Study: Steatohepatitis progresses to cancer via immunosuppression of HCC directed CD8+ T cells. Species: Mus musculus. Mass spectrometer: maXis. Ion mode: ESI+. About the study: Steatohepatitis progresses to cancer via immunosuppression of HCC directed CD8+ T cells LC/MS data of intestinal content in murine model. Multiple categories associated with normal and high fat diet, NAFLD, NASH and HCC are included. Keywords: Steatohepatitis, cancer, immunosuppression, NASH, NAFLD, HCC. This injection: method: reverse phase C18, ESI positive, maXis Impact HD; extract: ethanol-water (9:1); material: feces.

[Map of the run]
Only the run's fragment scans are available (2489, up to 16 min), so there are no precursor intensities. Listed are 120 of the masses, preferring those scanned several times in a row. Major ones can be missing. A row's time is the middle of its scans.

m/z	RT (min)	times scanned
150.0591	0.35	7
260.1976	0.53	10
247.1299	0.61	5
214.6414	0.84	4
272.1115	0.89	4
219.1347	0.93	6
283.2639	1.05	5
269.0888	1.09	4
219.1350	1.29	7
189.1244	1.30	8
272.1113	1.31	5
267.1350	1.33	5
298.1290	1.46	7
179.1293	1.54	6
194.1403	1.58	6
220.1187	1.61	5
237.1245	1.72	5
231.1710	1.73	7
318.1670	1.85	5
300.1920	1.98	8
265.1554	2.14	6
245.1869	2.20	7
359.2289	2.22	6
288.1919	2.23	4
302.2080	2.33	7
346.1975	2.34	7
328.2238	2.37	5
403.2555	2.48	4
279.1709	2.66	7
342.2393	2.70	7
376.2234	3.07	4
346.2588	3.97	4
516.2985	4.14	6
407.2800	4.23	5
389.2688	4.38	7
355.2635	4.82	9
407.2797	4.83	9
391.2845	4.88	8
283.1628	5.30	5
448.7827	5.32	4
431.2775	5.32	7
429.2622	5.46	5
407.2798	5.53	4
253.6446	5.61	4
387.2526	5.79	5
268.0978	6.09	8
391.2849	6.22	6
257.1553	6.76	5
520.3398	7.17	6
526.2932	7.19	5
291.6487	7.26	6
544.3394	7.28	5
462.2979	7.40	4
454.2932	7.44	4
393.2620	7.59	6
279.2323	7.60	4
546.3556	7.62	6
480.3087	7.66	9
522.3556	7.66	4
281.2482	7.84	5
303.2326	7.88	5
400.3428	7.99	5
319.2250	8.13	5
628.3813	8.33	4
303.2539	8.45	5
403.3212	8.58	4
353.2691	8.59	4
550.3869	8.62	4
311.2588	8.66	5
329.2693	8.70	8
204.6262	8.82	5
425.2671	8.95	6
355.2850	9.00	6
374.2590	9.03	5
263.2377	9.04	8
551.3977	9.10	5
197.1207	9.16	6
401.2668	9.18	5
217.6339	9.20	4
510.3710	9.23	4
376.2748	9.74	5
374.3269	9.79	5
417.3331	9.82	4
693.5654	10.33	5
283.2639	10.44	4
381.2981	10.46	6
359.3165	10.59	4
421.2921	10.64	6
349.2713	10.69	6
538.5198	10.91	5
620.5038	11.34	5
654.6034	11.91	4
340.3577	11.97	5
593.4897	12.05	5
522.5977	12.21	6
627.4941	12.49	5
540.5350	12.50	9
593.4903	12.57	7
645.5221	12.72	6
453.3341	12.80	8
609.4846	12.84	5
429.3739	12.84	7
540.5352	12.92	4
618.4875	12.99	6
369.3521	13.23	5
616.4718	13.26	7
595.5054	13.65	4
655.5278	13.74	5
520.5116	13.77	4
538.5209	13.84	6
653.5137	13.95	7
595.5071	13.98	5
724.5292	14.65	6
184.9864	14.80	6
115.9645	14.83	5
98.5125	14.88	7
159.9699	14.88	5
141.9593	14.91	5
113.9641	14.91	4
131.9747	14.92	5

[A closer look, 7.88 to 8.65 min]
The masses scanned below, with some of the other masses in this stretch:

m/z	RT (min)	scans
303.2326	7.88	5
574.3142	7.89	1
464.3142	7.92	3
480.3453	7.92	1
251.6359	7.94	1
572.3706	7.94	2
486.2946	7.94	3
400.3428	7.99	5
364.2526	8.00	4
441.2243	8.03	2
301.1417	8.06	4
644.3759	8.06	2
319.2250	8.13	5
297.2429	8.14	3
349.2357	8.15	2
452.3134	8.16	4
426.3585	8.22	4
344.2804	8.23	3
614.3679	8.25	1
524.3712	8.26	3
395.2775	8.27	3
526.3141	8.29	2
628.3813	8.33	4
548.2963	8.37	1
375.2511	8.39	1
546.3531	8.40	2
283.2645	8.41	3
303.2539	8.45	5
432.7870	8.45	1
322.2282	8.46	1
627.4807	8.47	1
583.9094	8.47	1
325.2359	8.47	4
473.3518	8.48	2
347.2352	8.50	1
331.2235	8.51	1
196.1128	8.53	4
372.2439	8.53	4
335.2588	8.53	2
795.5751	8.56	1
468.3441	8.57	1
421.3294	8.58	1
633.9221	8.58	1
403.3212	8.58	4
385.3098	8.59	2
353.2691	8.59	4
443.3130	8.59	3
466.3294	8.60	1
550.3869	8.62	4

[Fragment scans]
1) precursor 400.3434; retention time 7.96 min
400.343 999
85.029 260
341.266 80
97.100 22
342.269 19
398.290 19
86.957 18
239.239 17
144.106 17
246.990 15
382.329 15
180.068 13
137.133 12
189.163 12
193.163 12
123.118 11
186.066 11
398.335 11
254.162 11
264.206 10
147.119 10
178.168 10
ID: Assigned ions: 239.239 C16H31O+, 137.133 C10H17+, 97.100 C7H13+, 85.029 C4H5O2+. The ion is C23H46NO4+.

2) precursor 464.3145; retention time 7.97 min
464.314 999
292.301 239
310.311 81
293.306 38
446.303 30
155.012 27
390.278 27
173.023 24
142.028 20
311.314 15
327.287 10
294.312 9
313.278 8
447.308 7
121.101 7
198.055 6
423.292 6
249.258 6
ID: Peaks explained: 446.303 C23H45NO5P+, 390.278 C20H41NO4P+, 310.311 C20H40NO+, 292.301 C20H38N+. Ion C23H47NO6P+, likely [M+H]+ of C23H46NO6P; structure open. Class: Glycerophospholipids.
Structure candidates for C23H46NO6P [M+H]+, most likely first:
  CCCCCC=CCC=CCCCCCCCCNCCOP(=O)(O)OCC(O)CO (in silico) (14%)
  something else (86%)

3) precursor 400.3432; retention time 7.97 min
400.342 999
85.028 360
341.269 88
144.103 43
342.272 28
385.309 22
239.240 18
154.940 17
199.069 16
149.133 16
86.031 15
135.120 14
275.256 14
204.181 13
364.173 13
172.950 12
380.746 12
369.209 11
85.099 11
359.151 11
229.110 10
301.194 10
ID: Peaks explained: 341.269 C20H37O4+, 149.133 C11H17+, 144.103 C7H14NO2+, 85.028 C4H5O2+. Lipid: CAR 16:0 (C23H45NO4, [M+H]+).

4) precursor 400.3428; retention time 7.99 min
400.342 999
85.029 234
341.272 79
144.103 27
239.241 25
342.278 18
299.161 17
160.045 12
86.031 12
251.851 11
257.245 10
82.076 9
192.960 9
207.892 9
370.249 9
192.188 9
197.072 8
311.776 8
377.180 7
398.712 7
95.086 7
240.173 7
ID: Fragment formulas: 341.272 C20H37O4+, 85.029 C4H5O2+. CAR 16:0, C23H45NO4, [M+H]+; acylcarnitine by its class-specific fragments.

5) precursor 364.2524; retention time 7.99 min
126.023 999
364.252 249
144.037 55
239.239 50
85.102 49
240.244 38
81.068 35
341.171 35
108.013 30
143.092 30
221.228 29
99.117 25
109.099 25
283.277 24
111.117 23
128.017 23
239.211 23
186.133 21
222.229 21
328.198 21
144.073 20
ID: Fragment formulas: 239.239 C16H31O+, 128.017 C5H6NOS+, 126.023 C2H8NO3S+, 108.013 C2H6NO2S+, 85.102 C6H13+. C18H37NO4S, [M+H]+: Tau-C16:0 or an isomer (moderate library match). CCCCCCCCCCCCCCCC(=O)NCCS(=O)(=O)O The spectrum does not place double bonds or branches.

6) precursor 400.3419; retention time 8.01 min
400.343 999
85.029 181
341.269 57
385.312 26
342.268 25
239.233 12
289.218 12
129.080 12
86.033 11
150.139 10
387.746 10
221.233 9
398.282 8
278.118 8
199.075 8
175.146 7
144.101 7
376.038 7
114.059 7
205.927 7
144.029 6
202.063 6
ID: Fragments: 341.269 C20H37O4+, 85.029 C4H5O2+. Fragments are those of a acylcarnitine. Mass fits CAR 16:0, C23H45NO4, as [M+H]+.

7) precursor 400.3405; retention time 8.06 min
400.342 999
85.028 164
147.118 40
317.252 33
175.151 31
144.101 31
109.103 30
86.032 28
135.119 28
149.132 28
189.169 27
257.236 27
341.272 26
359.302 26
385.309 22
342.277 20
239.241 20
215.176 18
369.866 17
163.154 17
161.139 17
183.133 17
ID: Assigned product ions: 147.118 C11H15+, 144.101 C7H14NO2+, 85.028 C4H5O2+. [M+H]+ of CAR 16:0, C23H45NO4 (rule-based lipid annotation).

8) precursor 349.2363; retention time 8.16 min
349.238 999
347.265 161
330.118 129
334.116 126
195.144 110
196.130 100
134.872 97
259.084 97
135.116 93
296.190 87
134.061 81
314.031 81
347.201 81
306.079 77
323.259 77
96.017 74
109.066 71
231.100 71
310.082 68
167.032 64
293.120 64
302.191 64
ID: The ion is C19H34NaO4+. This ion alone may not settle the call.

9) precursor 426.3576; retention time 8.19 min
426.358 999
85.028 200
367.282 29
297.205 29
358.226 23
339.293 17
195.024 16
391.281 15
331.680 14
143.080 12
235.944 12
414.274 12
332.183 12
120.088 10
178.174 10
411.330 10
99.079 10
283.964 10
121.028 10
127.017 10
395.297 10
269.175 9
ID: Fragment formulas: 297.205 C17H29O4+, 121.028 C7H5O2+, 85.028 C4H5O2+. The ion is C25H48NO4+.

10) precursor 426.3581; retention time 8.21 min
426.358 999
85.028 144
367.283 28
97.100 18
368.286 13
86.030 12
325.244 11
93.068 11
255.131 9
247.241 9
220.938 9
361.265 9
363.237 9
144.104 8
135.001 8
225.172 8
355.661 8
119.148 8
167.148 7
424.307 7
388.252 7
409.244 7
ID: Fragment formulas: 367.283 C22H39O4+, 97.100 C7H13+, 85.028 C4H5O2+. Lipid: CAR 18:1 (C25H47NO4, [M+H]+).

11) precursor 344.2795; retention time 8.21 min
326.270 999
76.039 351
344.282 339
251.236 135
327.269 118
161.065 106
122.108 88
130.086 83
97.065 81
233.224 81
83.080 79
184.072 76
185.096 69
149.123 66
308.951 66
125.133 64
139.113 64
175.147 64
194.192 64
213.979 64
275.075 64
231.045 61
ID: Assigned product ions: 326.270 C19H36NO3+, 251.236 C17H31O+, 130.086 C6H12NO2+, 76.039 C2H6NO2+. The ion is C19H38NO4+.

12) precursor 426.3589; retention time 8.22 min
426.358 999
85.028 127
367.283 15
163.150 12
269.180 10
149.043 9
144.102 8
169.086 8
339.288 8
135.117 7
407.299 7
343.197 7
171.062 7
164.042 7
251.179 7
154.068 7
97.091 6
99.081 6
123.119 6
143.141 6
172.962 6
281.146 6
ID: Fragments: 367.283 C22H39O4+, 339.288 C21H39O3+, 169.086 C9H13O3+, 144.102 C7H14NO2+, 135.117 C10H15+, 85.028 C4H5O2+. CAR 18:1, C25H47NO4, [M+H]+; acylcarnitine by its class-specific fragments.

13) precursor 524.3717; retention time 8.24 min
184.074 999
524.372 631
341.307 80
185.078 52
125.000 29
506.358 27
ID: Assigned product ions: 341.307 C21H41O3+, 184.074 C5H15NO4P+. The ion is C26H55NO7P+.

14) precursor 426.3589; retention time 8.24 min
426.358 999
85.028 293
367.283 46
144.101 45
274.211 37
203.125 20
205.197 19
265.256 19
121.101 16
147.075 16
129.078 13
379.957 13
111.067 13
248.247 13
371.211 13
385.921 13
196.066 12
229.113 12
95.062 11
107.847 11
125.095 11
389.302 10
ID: Assigned ions: 367.283 C22H39O4+, 205.197 C15H25+, 121.101 C9H13+, 85.028 C4H5O2+. The ion is C25H48NO4+.

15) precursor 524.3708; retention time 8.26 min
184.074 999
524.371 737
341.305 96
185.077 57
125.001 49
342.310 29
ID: The ion is C26H55NO7P+.

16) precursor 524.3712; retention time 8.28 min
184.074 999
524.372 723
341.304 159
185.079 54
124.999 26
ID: Assigned product ions: 341.304 C21H41O3+, 184.074 C5H15NO4P+. The ion is C26H55NO7P+.

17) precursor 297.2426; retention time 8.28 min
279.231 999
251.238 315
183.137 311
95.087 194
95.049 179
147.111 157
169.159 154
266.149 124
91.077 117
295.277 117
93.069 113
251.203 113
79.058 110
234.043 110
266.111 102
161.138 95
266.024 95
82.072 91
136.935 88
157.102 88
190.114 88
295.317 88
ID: Assigned product ions: 279.231 C18H31O2+, 251.238 C17H31O+, 183.137 C11H19O2+, 169.159 C11H21O+, 95.087 C7H11+, 95.049 C6H7O+. The ion is C18H33O3+.

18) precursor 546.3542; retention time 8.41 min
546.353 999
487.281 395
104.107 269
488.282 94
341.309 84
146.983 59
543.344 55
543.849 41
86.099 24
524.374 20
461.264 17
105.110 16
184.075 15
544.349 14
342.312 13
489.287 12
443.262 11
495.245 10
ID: C26H54NO7P, seen as [M+Na]+: LPC 18:0.

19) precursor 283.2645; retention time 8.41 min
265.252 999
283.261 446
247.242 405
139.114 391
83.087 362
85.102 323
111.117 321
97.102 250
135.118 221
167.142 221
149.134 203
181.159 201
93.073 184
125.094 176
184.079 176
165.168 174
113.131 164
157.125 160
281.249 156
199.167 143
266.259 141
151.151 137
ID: Fragment formulas: 265.252 C18H33O+, 247.242 C18H31+, 85.102 C6H13+, 83.087 C6H11+. The ion is C18H35O2+.

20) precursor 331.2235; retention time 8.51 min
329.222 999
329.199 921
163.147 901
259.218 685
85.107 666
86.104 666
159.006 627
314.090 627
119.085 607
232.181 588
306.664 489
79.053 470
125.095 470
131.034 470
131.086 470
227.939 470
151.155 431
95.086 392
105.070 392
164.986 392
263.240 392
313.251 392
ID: By mass alone: 131.086 C10H11+, 105.070 C8H9+, 95.086 C7H11+.

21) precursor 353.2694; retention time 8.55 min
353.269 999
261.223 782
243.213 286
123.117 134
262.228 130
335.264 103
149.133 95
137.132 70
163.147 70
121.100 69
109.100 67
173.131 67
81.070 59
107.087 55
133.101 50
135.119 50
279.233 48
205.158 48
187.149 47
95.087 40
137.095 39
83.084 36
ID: Fragment formulas: 261.223 C18H29O+, 243.213 C18H27+, 123.117 C9H15+. The ion is C21H37O4+.

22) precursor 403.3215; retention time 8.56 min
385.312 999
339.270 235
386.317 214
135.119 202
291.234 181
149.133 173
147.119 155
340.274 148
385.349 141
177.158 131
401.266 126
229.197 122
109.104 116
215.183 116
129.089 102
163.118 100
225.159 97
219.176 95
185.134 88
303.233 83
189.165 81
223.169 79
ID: Assigned ions: 385.312 C26H41O2+, 339.270 C24H35O+, 291.234 C19H31O2+, 149.133 C11H17+. The ion is C26H43O3+.

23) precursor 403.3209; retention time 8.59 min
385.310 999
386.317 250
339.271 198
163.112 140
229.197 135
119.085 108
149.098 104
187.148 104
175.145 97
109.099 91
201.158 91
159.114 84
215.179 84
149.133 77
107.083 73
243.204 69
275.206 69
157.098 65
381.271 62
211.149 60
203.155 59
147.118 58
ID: Assigned product ions: 385.310 C26H41O2+, 339.271 C24H35O+. The ion is C26H43O3+.

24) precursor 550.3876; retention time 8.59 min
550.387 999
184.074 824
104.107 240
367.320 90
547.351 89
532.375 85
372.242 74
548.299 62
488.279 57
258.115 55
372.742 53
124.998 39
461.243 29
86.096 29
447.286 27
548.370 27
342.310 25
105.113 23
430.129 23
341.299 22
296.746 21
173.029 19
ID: Assigned ions: 367.320 C23H43O3+, 184.074 C5H15NO4P+, 104.107 C5H14NO+. Fragments are those of a lysophosphatidylcholine. Mass fits LPC 20:1, C28H56NO7P, as [M+H]+. The chain is known only by its carbons and double bonds.

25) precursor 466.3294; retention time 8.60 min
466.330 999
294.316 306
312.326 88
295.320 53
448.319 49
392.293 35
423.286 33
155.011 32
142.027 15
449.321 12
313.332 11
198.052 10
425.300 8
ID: Fragment formulas: 448.319 C23H47NO5P+, 392.293 C20H43NO4P+, 312.326 C20H42NO+, 294.316 C20H40N+. Ion C23H49NO6P+, likely [M+H]+ of C23H48NO6P; structure open.
Structure candidates for C23H48NO6P [M+H]+, most likely first:
  CCCCCCCCC=CCCCCCCCCNCCOP(=O)(O)OCC(O)CO (in silico) (9%)
  something else (91%)

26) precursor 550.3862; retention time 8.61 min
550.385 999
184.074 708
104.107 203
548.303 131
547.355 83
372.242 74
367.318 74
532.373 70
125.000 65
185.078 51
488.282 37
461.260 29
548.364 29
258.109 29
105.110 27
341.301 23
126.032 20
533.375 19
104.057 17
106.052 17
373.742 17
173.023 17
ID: Fragments: 532.373 C28H55NO6P+, 258.109 C8H21NO6P+, 184.074 C5H15NO4P+, 125.000 C2H6O4P+, 104.107 C5H14NO+. lysophosphatidylcholine; LPC 20:1; C28H56NO7P; [M+H]+.

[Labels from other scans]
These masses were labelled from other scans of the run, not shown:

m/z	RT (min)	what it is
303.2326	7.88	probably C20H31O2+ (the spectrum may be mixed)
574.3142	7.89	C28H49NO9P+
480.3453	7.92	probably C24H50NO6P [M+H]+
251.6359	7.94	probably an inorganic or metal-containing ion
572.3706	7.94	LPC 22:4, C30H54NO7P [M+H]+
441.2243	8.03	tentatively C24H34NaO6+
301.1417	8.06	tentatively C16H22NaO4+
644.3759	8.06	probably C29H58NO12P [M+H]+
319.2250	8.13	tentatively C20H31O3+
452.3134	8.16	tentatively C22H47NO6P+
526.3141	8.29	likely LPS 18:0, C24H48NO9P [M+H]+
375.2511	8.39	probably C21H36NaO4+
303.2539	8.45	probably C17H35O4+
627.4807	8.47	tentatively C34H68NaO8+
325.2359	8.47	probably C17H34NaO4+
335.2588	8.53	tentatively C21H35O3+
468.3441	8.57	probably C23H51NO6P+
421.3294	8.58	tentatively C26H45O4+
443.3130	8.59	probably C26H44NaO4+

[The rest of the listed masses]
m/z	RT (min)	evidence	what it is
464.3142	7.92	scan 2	probably C23H46NO6P [M+H]+
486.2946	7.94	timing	probably [M+Na]+ of the molecule that gives 464.3142 (C23H46NO6P)
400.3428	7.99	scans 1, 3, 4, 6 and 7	CAR 16:0, C23H45NO4 [M+H]+
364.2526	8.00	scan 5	tentatively Tau-C16:0 or an isomer, C18H37NO4S [M+H]+
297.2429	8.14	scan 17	C18H33O3+
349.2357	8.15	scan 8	probably C19H34NaO4+
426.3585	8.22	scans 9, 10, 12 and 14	CAR 18:1, C25H47NO4 [M+H]+
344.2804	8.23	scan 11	C19H38NO4+
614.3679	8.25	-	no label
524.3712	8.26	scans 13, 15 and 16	C26H55NO7P+
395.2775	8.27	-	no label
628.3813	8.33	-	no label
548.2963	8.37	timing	probably [M+Na]+ of the molecule that gives 526.3141 (likely LPS 18:0)
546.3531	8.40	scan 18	putatively LPC 18:0, C26H54NO7P [M+Na]+
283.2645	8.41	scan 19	C18H35O2+
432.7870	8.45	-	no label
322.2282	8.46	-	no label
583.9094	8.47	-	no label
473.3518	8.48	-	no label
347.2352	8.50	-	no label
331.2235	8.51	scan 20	no label
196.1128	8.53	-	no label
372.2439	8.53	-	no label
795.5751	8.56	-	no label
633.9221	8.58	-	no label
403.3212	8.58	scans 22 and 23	C26H43O3+
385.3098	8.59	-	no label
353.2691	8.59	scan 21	C21H37O4+
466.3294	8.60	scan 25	probably C23H48NO6P [M+H]+
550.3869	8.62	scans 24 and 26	LPC 20:1, C28H56NO7P [M+H]+

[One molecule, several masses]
- At 7.92 min, 2 masses probably come from one molecule, C23H46NO6P: 464.3142 [M+H]+ and 486.2946 [M+Na]+.
- At 8.29 min, 2 masses probably come from one molecule, likely LPS 18:0 (C24H48NO9P): 526.3141 [M+H]+ and 548.2963 [M+Na]+.